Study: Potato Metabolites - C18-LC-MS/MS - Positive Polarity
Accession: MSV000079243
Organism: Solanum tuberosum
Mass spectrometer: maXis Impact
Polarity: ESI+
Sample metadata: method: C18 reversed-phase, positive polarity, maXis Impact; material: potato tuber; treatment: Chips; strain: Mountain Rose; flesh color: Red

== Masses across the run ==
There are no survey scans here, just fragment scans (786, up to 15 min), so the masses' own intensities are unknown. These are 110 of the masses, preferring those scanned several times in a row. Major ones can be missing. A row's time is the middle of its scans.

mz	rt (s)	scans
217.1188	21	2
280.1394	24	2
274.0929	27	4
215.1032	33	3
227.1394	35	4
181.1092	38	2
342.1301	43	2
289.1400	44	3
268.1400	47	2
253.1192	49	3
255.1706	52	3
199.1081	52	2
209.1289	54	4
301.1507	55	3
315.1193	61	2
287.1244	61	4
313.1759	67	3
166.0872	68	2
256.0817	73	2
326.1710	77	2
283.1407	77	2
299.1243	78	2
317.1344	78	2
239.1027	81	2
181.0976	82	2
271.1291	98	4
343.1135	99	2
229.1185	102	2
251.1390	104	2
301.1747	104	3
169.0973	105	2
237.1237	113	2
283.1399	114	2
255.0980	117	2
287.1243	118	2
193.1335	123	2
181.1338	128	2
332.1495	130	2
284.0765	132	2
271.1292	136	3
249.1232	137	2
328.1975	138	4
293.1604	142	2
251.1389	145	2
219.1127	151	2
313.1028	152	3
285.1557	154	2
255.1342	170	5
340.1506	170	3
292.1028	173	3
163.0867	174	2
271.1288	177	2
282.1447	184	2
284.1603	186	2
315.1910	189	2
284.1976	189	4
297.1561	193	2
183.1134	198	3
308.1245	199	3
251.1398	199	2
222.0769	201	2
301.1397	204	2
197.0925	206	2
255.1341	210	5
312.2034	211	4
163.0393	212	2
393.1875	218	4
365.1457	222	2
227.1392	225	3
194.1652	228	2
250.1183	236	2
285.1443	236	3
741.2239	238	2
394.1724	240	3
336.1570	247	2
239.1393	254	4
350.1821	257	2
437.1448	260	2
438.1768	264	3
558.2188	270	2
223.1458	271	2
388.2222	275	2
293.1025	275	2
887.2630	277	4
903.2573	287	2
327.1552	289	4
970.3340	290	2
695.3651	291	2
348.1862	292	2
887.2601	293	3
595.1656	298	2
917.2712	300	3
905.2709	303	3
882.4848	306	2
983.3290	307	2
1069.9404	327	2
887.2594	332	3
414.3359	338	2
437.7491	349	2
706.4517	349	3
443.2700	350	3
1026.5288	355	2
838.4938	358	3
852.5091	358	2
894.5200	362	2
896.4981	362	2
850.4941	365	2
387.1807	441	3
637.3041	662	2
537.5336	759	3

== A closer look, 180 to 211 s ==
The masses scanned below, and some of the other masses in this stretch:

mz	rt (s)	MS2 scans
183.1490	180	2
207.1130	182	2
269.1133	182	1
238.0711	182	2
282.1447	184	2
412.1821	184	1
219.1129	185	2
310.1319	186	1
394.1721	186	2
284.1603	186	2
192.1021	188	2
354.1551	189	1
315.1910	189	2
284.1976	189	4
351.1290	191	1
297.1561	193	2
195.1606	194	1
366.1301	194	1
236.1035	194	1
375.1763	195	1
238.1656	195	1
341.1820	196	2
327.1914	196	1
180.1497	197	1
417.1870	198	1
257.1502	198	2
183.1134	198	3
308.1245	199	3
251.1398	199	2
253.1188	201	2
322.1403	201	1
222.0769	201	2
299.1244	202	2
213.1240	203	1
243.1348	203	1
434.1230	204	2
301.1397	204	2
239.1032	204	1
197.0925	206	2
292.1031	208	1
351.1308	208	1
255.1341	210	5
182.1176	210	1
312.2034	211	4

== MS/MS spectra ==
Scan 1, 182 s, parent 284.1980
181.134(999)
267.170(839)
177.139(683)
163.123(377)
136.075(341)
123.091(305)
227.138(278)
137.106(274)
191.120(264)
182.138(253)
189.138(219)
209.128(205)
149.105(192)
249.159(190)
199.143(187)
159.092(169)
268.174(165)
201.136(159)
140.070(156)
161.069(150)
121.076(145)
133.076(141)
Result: Tentative composition C14H26N3O3+. This spectrum alone may not be enough to confirm it.
Peak formulas, by exact mass:
- 121.076: C7H9N2+ (loss of C7H17NO3)
- 123.091: C7H11N2+ (loss of C7H15NO3)
- 133.076: C8H9N2+
- 136.075: C8H10NO+ (loss of C6H16N2O2)
- 140.070: C7H10NO2+ (loss of C7H16N2O)
- 163.123: C10H15N2+ (loss of C4H11NO3)
- 177.139: C11H17N2+ (loss of C3H9NO3)
- 181.134: C10H17N2O+ (loss of C4H9NO2)
- 189.138: C12H17N2+
- 199.143: C10H19N2O2+ (loss of C4H7NO)
- 209.128: C11H17N2O2+ (loss of C3H9NO)
- 227.138: C11H19N2O3+ (loss of C3H7N)
- 249.159: C14H21N2O2+ (loss of H2O + NH3)
- 267.170: C14H23N2O3+ (loss of NH3)

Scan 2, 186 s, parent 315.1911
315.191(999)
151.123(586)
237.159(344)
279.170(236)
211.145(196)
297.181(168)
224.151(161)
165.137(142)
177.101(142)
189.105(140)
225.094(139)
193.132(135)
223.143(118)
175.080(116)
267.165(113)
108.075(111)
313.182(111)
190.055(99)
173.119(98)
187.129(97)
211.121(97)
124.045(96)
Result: Losses from the precursor: H2O to 297.181, 2 H2O to 279.170. Tentative formulas, best first: C15H27N2O5+, score 0.80. If right, neutral C15H26N2O5, [M+H]+. Under C15H27N2O5+: fragments: 297.181 C15H25N2O4+, 279.170 C15H23N2O3+, 237.159 C13H21N2O2+, 224.151 C9H22NO5+, 223.143 C12H19N2O2+, 211.145 C11H19N2O2+, 193.132 C11H17N2O+, 165.137 C10H17N2+, 151.123 C9H15N2+. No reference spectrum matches.

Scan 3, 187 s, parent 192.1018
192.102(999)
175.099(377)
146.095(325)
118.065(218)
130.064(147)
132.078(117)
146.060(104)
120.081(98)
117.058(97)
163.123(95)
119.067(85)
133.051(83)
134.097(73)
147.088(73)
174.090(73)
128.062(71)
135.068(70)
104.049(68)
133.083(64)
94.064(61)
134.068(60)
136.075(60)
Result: The ion is C11H14NO2+.
Peak formulas, by exact mass:
- 94.064: C6H8N+ (loss of C5H6O2)
- 104.049: C7H6N+ (loss of C4H8O2)
- 117.058: C8H7N+•
- 118.065: C8H8N+ (loss of C3H6O2)
- 120.081: C8H10N+ (loss of C3H4O2)
- 128.062: C10H8+•
- 130.064: C9H8N+ (loss of C2H6O2)
- 134.097: C9H12N+ (loss of C2H2O2)
- 135.068: C8H9NO+•
- 136.075: C8H10NO+ (loss of C3H4O)
- 146.060: C9H8NO+ (loss of C2H6O)
- 174.090: C11H12NO+ (loss of H2O)
- 175.099: C11H13NO+•
- 192.102: C11H14NO2+ precursor

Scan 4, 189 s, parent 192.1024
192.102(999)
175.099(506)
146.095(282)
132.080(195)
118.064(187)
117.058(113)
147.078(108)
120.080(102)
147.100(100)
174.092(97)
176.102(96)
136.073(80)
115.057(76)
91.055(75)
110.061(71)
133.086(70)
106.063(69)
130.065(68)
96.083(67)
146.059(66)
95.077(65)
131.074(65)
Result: The ion is C11H14NO2+.
Peak formulas, by exact mass:
- 91.055: C7H7+ (loss of C4H7NO2)
- 110.061: C6H8NO+ (loss of C5H6O)
- 117.058: C8H7N+•
- 118.064: C8H8N+ (loss of C3H6O2)
- 120.080: C8H10N+ (loss of C3H4O2)
- 130.065: C9H8N+ (loss of C2H6O2)
- 132.080: C9H10N+ (loss of C2H4O2)
- 146.059: C9H8NO+ (loss of C2H6O)
- 174.092: C11H12NO+ (loss of H2O)
- 175.099: C11H13NO+•
- 192.102: C11H14NO2+ precursor

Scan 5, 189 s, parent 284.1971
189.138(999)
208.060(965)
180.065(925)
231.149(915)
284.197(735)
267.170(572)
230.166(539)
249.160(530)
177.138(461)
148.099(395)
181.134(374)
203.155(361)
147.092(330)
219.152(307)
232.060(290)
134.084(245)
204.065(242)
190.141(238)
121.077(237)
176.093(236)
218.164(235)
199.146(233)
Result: Tentative composition C14H26N3O3+.
Peak formulas, by exact mass:
- 121.077: C7H9N2+ (loss of C7H17NO3)
- 134.084: C8H10N2+•
- 148.099: C9H12N2+•
- 177.138: C11H17N2+ (loss of C3H9NO3)
- 181.134: C10H17N2O+ (loss of C4H9NO2)
- 189.138: C12H17N2+
- 203.155: C13H19N2+
- 218.164: C13H20N3+
- 230.166: C14H20N3+ (loss of 3 H2O)
- 231.149: C14H19N2O+ (loss of 2 H2O + NH3)
- 249.160: C14H21N2O2+ (loss of H2O + NH3)
- 267.170: C14H23N2O3+ (loss of NH3)
- 284.197: C14H26N3O3+ precursor

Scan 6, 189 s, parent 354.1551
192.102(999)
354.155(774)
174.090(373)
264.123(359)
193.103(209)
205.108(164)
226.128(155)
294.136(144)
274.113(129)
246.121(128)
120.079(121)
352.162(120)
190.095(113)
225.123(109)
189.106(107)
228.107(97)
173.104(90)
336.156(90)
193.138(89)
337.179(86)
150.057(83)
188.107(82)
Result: Tentative composition C17H24NO7+.
Peak formulas, by exact mass:
- 174.090: C11H12NO+ (loss of C6H12O6)
- 188.107: C12H14NO+ (loss of C5H10O6)
- 192.102: C11H14NO2+ (loss of C6H10O5)
- 205.108: C9H17O5+ (loss of C8H7NO2)
- 228.107: C7H18NO7+ (loss of C10H6)
- 264.123: C14H18NO4+ (loss of C3H6O3)
- 354.155: C17H24NO7+ precursor

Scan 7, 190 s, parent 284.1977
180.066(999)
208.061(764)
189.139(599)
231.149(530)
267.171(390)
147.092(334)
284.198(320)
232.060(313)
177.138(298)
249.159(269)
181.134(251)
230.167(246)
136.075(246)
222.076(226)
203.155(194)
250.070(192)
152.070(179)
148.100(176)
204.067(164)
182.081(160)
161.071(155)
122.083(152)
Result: Tentative composition C14H26N3O3+. This scan alone may not settle the call.

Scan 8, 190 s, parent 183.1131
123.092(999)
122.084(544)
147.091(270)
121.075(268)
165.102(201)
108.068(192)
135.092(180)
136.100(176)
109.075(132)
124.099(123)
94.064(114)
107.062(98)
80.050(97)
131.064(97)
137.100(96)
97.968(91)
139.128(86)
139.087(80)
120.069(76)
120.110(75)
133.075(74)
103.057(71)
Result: C9H15N2O2+; most likely C9H14N2O2 as [M+H]+. No structure assigned. Class: Diazines.
Candidates for C9H14N2O2 [M+H]+, with the chance of each:
- Cc1cnc(C)c(CC(O)CO)n1 (in silico) 0.06
- Cc1cnc(CC(O)CO)c(C)n1 (in silico) 0.04
- 3-(5,6-dimethylpyrazin-2-yl)propane-1,2-diol, Cc1ncc(CC(O)CO)nc1C (in silico) 0.04
- not listed 0.86
Peak formulas, by exact mass:
- 80.050: C5H6N+ (loss of C4H9NO2)
- 108.068: C6H8N2+•
- 109.075: C6H9N2+ (loss of C3H6O2)
- 121.075: C7H9N2+ (loss of C2H6O2)
- 122.084: C7H10N2+•
- 123.092: C7H11N2+ (loss of C2H4O2)
- 133.075: C8H9N2+
- 136.100: C8H12N2+•
- 139.087: C7H11N2O+ (loss of C2H4O)
- 165.102: C9H13N2O+ (loss of H2O)

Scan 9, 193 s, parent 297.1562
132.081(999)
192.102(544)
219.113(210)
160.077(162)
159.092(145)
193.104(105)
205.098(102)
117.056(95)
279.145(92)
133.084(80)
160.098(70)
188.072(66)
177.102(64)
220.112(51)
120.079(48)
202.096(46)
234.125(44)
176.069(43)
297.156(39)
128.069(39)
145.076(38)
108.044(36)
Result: Tentative composition C13H21N4O4+.
Candidates for C13H20N4O4 [M+H]+, with the chance of each:
- COC(=O)C(CCCNC(=N)N)n1c(C=O)ccc1CO (in silico) 0.15
- not listed 0.85
Peak formulas, by exact mass:
- 132.081: C9H10N+ (loss of C4H11N3O4)
- 159.092: C10H11N2+ (loss of C3H10N2O4)
- 160.077: C10H10NO+ (loss of C3H11N3O3)
- 177.102: C10H13N2O+ (loss of C3H8N2O3)
- 188.072: C11H10NO2+
- 192.102: C11H14NO2+ (loss of C2H7N3O2)
- 202.096: C11H12N3O+
- 205.098: C11H13N2O2+ (loss of C2H8N2O2)
- 219.113: C12H15N2O2+ (loss of CH6N2O2)
- 234.125: C12H16N3O2+ (loss of CH5NO2)
- 279.145: C13H19N4O3+ (loss of H2O)
- 297.156: C13H21N4O4+ precursor

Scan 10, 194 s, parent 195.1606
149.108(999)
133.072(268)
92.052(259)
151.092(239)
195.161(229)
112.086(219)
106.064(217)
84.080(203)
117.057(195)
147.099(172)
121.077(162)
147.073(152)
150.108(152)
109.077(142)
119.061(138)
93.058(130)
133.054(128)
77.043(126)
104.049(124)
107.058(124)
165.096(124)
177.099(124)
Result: By mass alone: 84.080 C5H10N+. No confident formula. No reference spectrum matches.

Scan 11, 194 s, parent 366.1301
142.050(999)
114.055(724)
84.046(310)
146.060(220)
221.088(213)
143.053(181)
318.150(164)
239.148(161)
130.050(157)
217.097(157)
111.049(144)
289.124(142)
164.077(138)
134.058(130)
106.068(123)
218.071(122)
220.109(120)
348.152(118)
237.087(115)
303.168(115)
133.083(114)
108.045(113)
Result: Losses from the precursor: C5H7NO3 to 237.087. By mass alone: 142.050 C6H8NO3+, 130.050 C5H8NO3+, 114.055 C5H8NO2+, 108.045 C6H6NO+. No confident formula. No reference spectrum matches.

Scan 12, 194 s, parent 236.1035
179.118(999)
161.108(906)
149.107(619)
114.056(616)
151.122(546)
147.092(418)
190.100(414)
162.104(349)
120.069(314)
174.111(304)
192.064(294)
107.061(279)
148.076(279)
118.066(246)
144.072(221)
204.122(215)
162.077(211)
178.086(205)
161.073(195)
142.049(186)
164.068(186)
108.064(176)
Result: Tentative composition C11H14N3O3+. This scan alone may not settle the call.

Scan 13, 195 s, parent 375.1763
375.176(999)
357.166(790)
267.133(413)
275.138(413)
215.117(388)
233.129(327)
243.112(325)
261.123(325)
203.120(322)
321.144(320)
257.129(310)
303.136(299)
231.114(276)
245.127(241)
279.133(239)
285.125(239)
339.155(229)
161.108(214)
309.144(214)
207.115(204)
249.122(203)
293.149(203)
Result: C16H27N2O8+; most likely C16H26N2O8 as [M+H]+. No structure assigned.
Peak formulas, by exact mass:
- 161.108: C10H13N2+
- 215.117: C13H15N2O+
- 231.114: C13H15N2O2+
- 233.129: C13H17N2O2+
- 243.112: C14H15N2O2+
- 245.127: C14H17N2O2+
- 249.122: C13H17N2O3+
- 257.129: C15H17N2O2+
- 261.123: C14H17N2O3+
- 267.133: C13H19N2O4+ (loss of C3H8O4)
- 275.138: C15H19N2O3+
- 279.133: C14H19N2O4+
- 285.125: C16H17N2O3+
- 293.149: C15H21N2O4+
- 303.136: C16H19N2O4+
- 309.144: C15H21N2O5+
- 321.144: C16H21N2O5+ (loss of 3 H2O)
- 339.155: C16H23N2O6+ (loss of 2 H2O)
- 357.166: C16H25N2O7+ (loss of H2O)
- 375.176: C16H27N2O8+ precursor

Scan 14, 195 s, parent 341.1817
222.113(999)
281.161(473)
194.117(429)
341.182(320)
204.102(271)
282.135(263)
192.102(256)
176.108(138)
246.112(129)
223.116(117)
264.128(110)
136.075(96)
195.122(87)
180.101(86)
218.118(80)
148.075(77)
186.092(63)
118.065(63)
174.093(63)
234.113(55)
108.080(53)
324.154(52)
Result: Losses from the precursor: C2H4O2 to 281.161. Tentative formulas, best first: C15H25N4O5+, score 0.67. If right, neutral C15H24N4O5, [M+H]+. Under C15H25N4O5+: assigned ions: 324.154 C15H22N3O5+, 282.135 C14H20NO5+, 281.161 C13H21N4O3+, 246.112 C14H16NO3+, 234.113 C13H16NO3+, 222.113 C12H16NO3+, 218.118 C13H16NO2+, 204.102 C12H14NO2+, 194.117 C11H16NO2+, 192.102 C11H14NO2+, 186.092 C12H12NO+, 180.101 C10H14NO2+, 176.108 C11H14NO+, 148.075 C9H10NO+, 136.075 C8H10NO+, 118.065 C8H8N+, 108.080 C7H10N+. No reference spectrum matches.

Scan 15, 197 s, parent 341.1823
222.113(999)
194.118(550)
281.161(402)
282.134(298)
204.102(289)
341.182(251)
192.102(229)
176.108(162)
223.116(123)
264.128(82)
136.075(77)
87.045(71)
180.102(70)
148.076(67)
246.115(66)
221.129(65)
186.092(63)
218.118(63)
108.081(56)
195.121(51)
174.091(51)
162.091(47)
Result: Losses from the precursor: C2H4O2 to 281.161. Tentative formulas, best first: C15H25N4O5+, score 0.63. If right, neutral C15H24N4O5, [M+H]+. Under C15H25N4O5+: fragments: 282.134 C14H20NO5+, 281.161 C13H21N4O3+, 222.113 C12H16NO3+, 221.129 C12H17N2O2+, 218.118 C13H16NO2+, 204.102 C12H14NO2+, 194.118 C11H16NO2+, 192.102 C11H14NO2+, 186.092 C12H12NO+, 180.102 C10H14NO2+, 176.108 C11H14NO+, 174.091 C11H12NO+, 162.091 C10H12NO+, 148.076 C9H10NO+, 136.075 C8H10NO+, 108.081 C7H10N+, 87.045 C4H7O2+. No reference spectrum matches.

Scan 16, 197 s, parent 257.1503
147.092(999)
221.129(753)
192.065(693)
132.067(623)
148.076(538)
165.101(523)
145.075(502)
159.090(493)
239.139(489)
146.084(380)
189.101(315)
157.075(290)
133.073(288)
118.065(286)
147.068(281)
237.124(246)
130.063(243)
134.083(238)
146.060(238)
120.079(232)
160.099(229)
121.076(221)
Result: C12H21N2O4+; most likely C12H20N2O4 as [M+H]+. No structure assigned.
Peak formulas, by exact mass:
- 118.065: C8H8N+
- 121.076: C7H9N2+ (loss of C5H12O4)
- 132.067: C8H8N2+•
- 134.083: C8H10N2+•
- 145.075: C9H9N2+
- 146.060: C9H8NO+
- 146.084: C9H10N2+•
- 147.068: C9H9NO+•
- 148.076: C9H10NO+
- 157.075: C10H9N2+
- 160.099: C10H12N2+•
- 189.101: C11H13N2O+
- 221.129: C12H17N2O2+ (loss of 2 H2O)
- 239.139: C12H19N2O3+ (loss of H2O)

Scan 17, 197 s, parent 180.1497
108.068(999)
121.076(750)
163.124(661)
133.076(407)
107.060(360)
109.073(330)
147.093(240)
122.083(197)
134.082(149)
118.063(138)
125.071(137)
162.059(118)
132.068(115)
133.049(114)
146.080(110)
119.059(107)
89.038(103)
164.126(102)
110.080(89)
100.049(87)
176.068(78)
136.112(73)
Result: C10H18N3+; most likely C10H17N3 as [M+H]+. No structure assigned.
Peak formulas, by exact mass:
- 89.038: C7H5+
- 107.060: C6H7N2+ (loss of C4H11N)
- 108.068: C6H8N2+•
- 121.076: C7H9N2+ (loss of C3H9N)
- 122.083: C7H10N2+•
- 136.112: C9H14N+ (loss of CH4N2)
- 163.124: C10H15N2+ (loss of NH3)

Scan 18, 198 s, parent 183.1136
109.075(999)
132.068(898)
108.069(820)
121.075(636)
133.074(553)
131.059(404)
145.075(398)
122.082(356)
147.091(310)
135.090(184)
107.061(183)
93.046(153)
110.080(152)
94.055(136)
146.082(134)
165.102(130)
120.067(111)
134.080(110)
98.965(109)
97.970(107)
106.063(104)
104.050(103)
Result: C9H15N2O2+; most likely C9H14N2O2 as [M+H]+. No structure assigned. Class: Diazines.
Peak formulas, by exact mass:
- 93.046: C5H5N2+ (loss of C4H10O2)
- 104.050: C7H6N+
- 107.061: C6H7N2+ (loss of C3H8O2)
- 108.069: C6H8N2+•
- 109.075: C6H9N2+ (loss of C3H6O2)
- 121.075: C7H9N2+ (loss of C2H6O2)
- 131.059: C8H7N2+
- 132.068: C8H8N2+•
- 165.102: C9H13N2O+ (loss of H2O)

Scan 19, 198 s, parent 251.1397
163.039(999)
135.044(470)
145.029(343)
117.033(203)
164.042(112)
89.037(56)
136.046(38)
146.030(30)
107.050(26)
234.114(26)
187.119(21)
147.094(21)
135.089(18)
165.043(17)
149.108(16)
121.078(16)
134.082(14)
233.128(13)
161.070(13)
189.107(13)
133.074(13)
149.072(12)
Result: Likely Caffeoyl putrescin, NCCCCNC(=O)C=Cc1ccc(O)c(O)c1 (C13H18N2O3, [M+H]+). Class: Cinnamic acids and derivatives.
Candidates for C13H18N2O3 [M+H]+, with the chance of each:
- Caffeoyl putrescin, NCCCCNC(=O)C=Cc1ccc(O)c(O)c1 0.88
- not listed 0.12
Peak formulas, by exact mass:
- 89.037: C7H5+ (loss of C6H14N2O3)
- 117.033: C8H5O+ (loss of C5H14N2O2)
- 135.044: C8H7O2+ (*C=Cc1ccc(O)c(O)c1)
- 163.039: C9H7O3+ caffeoyl acylium

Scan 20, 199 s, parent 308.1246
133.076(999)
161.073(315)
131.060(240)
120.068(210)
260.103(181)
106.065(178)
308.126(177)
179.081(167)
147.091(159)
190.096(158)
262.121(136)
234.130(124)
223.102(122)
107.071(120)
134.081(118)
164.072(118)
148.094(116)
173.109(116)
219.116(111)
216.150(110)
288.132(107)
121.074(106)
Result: Tentative composition C14H18N3O5+.
Peak formulas, by exact mass:
- 106.065: C7H8N+
- 107.071: C4H11O3+
- 120.068: C7H8N2+•
- 131.060: C8H7N2+ (loss of C6H11NO5)
- 133.076: C8H9N2+ (loss of C6H9NO5)
- 179.081: C9H11N2O2+ (loss of C5H7NO3)
- 190.096: C10H12N3O+ (loss of C4H6O4)
- 260.103: C13H14N3O3+ (loss of CH4O2)
- 308.126: C14H18N3O5+ precursor

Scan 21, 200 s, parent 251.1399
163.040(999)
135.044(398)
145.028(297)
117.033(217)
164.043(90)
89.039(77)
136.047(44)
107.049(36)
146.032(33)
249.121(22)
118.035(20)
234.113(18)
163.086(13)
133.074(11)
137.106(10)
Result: Likely Caffeoyl putrescin, NCCCCNC(=O)C=Cc1ccc(O)c(O)c1 (C13H18N2O3, [M+H]+). Class: Cinnamic acids and derivatives.
Candidates for C13H18N2O3 [M+H]+, with the chance of each:
- Caffeoyl putrescin, NCCCCNC(=O)C=Cc1ccc(O)c(O)c1 0.88
- not listed 0.12
Peak formulas, by exact mass:
- 89.039: C7H5+ (loss of C6H14N2O3)
- 117.033: C8H5O+ (loss of C5H14N2O2)
- 135.044: C8H7O2+ (*C=Cc1ccc(O)c(O)c1)
- 163.040: C9H7O3+ caffeoyl acylium

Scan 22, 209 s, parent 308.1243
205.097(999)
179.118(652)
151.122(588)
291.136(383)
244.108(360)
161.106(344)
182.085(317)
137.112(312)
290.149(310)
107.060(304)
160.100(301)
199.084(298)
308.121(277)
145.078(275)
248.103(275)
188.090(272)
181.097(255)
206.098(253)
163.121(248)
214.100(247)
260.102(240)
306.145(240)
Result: Tentative composition C14H18N3O5+.
Peak formulas, by exact mass:
- 107.060: C6H7N2+
- 151.122: C9H15N2+ (loss of C5H3NO5)
- 160.100: C10H12N2+•
- 161.106: C10H13N2+ (loss of C4H5NO5)
- 179.118: C10H15N2O+ (loss of C4H3NO4)
- 181.097: C9H13N2O2+ (loss of C5H5NO3)
- 199.084: C9H13NO4+•
- 205.097: C11H13N2O2+ (loss of C3H5NO3)
- 244.108: C13H14N3O2+ (loss of CH2O2 + H2O)
- 248.103: C12H14N3O3+ (loss of C2H4O2)
- 260.102: C13H14N3O3+ (loss of CH4O2)
- 308.121: C14H18N3O5+ precursor

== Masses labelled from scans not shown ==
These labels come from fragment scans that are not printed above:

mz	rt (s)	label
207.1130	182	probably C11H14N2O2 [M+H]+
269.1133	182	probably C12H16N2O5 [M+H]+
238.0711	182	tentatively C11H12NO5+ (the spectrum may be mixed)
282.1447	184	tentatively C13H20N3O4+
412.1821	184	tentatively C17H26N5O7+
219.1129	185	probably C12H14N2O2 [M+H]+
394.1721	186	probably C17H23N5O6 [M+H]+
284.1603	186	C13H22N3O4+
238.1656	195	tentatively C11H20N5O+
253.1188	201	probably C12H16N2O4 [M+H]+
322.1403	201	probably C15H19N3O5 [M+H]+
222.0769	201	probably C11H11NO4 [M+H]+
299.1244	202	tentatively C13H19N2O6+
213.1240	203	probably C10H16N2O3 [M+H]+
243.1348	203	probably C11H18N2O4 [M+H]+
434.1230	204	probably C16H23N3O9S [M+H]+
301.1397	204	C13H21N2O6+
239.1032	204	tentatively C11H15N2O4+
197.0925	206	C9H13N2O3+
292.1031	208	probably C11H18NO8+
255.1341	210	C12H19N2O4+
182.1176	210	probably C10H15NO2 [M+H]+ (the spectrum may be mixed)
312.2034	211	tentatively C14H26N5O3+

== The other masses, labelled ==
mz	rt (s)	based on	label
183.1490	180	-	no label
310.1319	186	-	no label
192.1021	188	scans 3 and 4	C11H14NO2+
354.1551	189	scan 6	tentatively C17H24NO7+
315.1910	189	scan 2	no label
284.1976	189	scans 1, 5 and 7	tentatively C14H26N3O3+
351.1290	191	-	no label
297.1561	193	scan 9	tentatively C13H21N4O4+
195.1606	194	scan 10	no label
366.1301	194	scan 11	no label
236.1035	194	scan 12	tentatively C11H14N3O3+
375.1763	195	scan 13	probably C16H26N2O8 [M+H]+
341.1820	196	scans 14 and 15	no label
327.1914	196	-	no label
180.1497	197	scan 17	probably C10H17N3 [M+H]+
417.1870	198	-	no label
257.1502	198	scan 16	probably C12H20N2O4 [M+H]+
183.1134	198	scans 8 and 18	probably C9H14N2O2 [M+H]+
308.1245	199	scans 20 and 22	tentatively C14H18N3O5+
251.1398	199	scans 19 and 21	likely Caffeoyl putrescin, C13H18N2O3 [M+H]+
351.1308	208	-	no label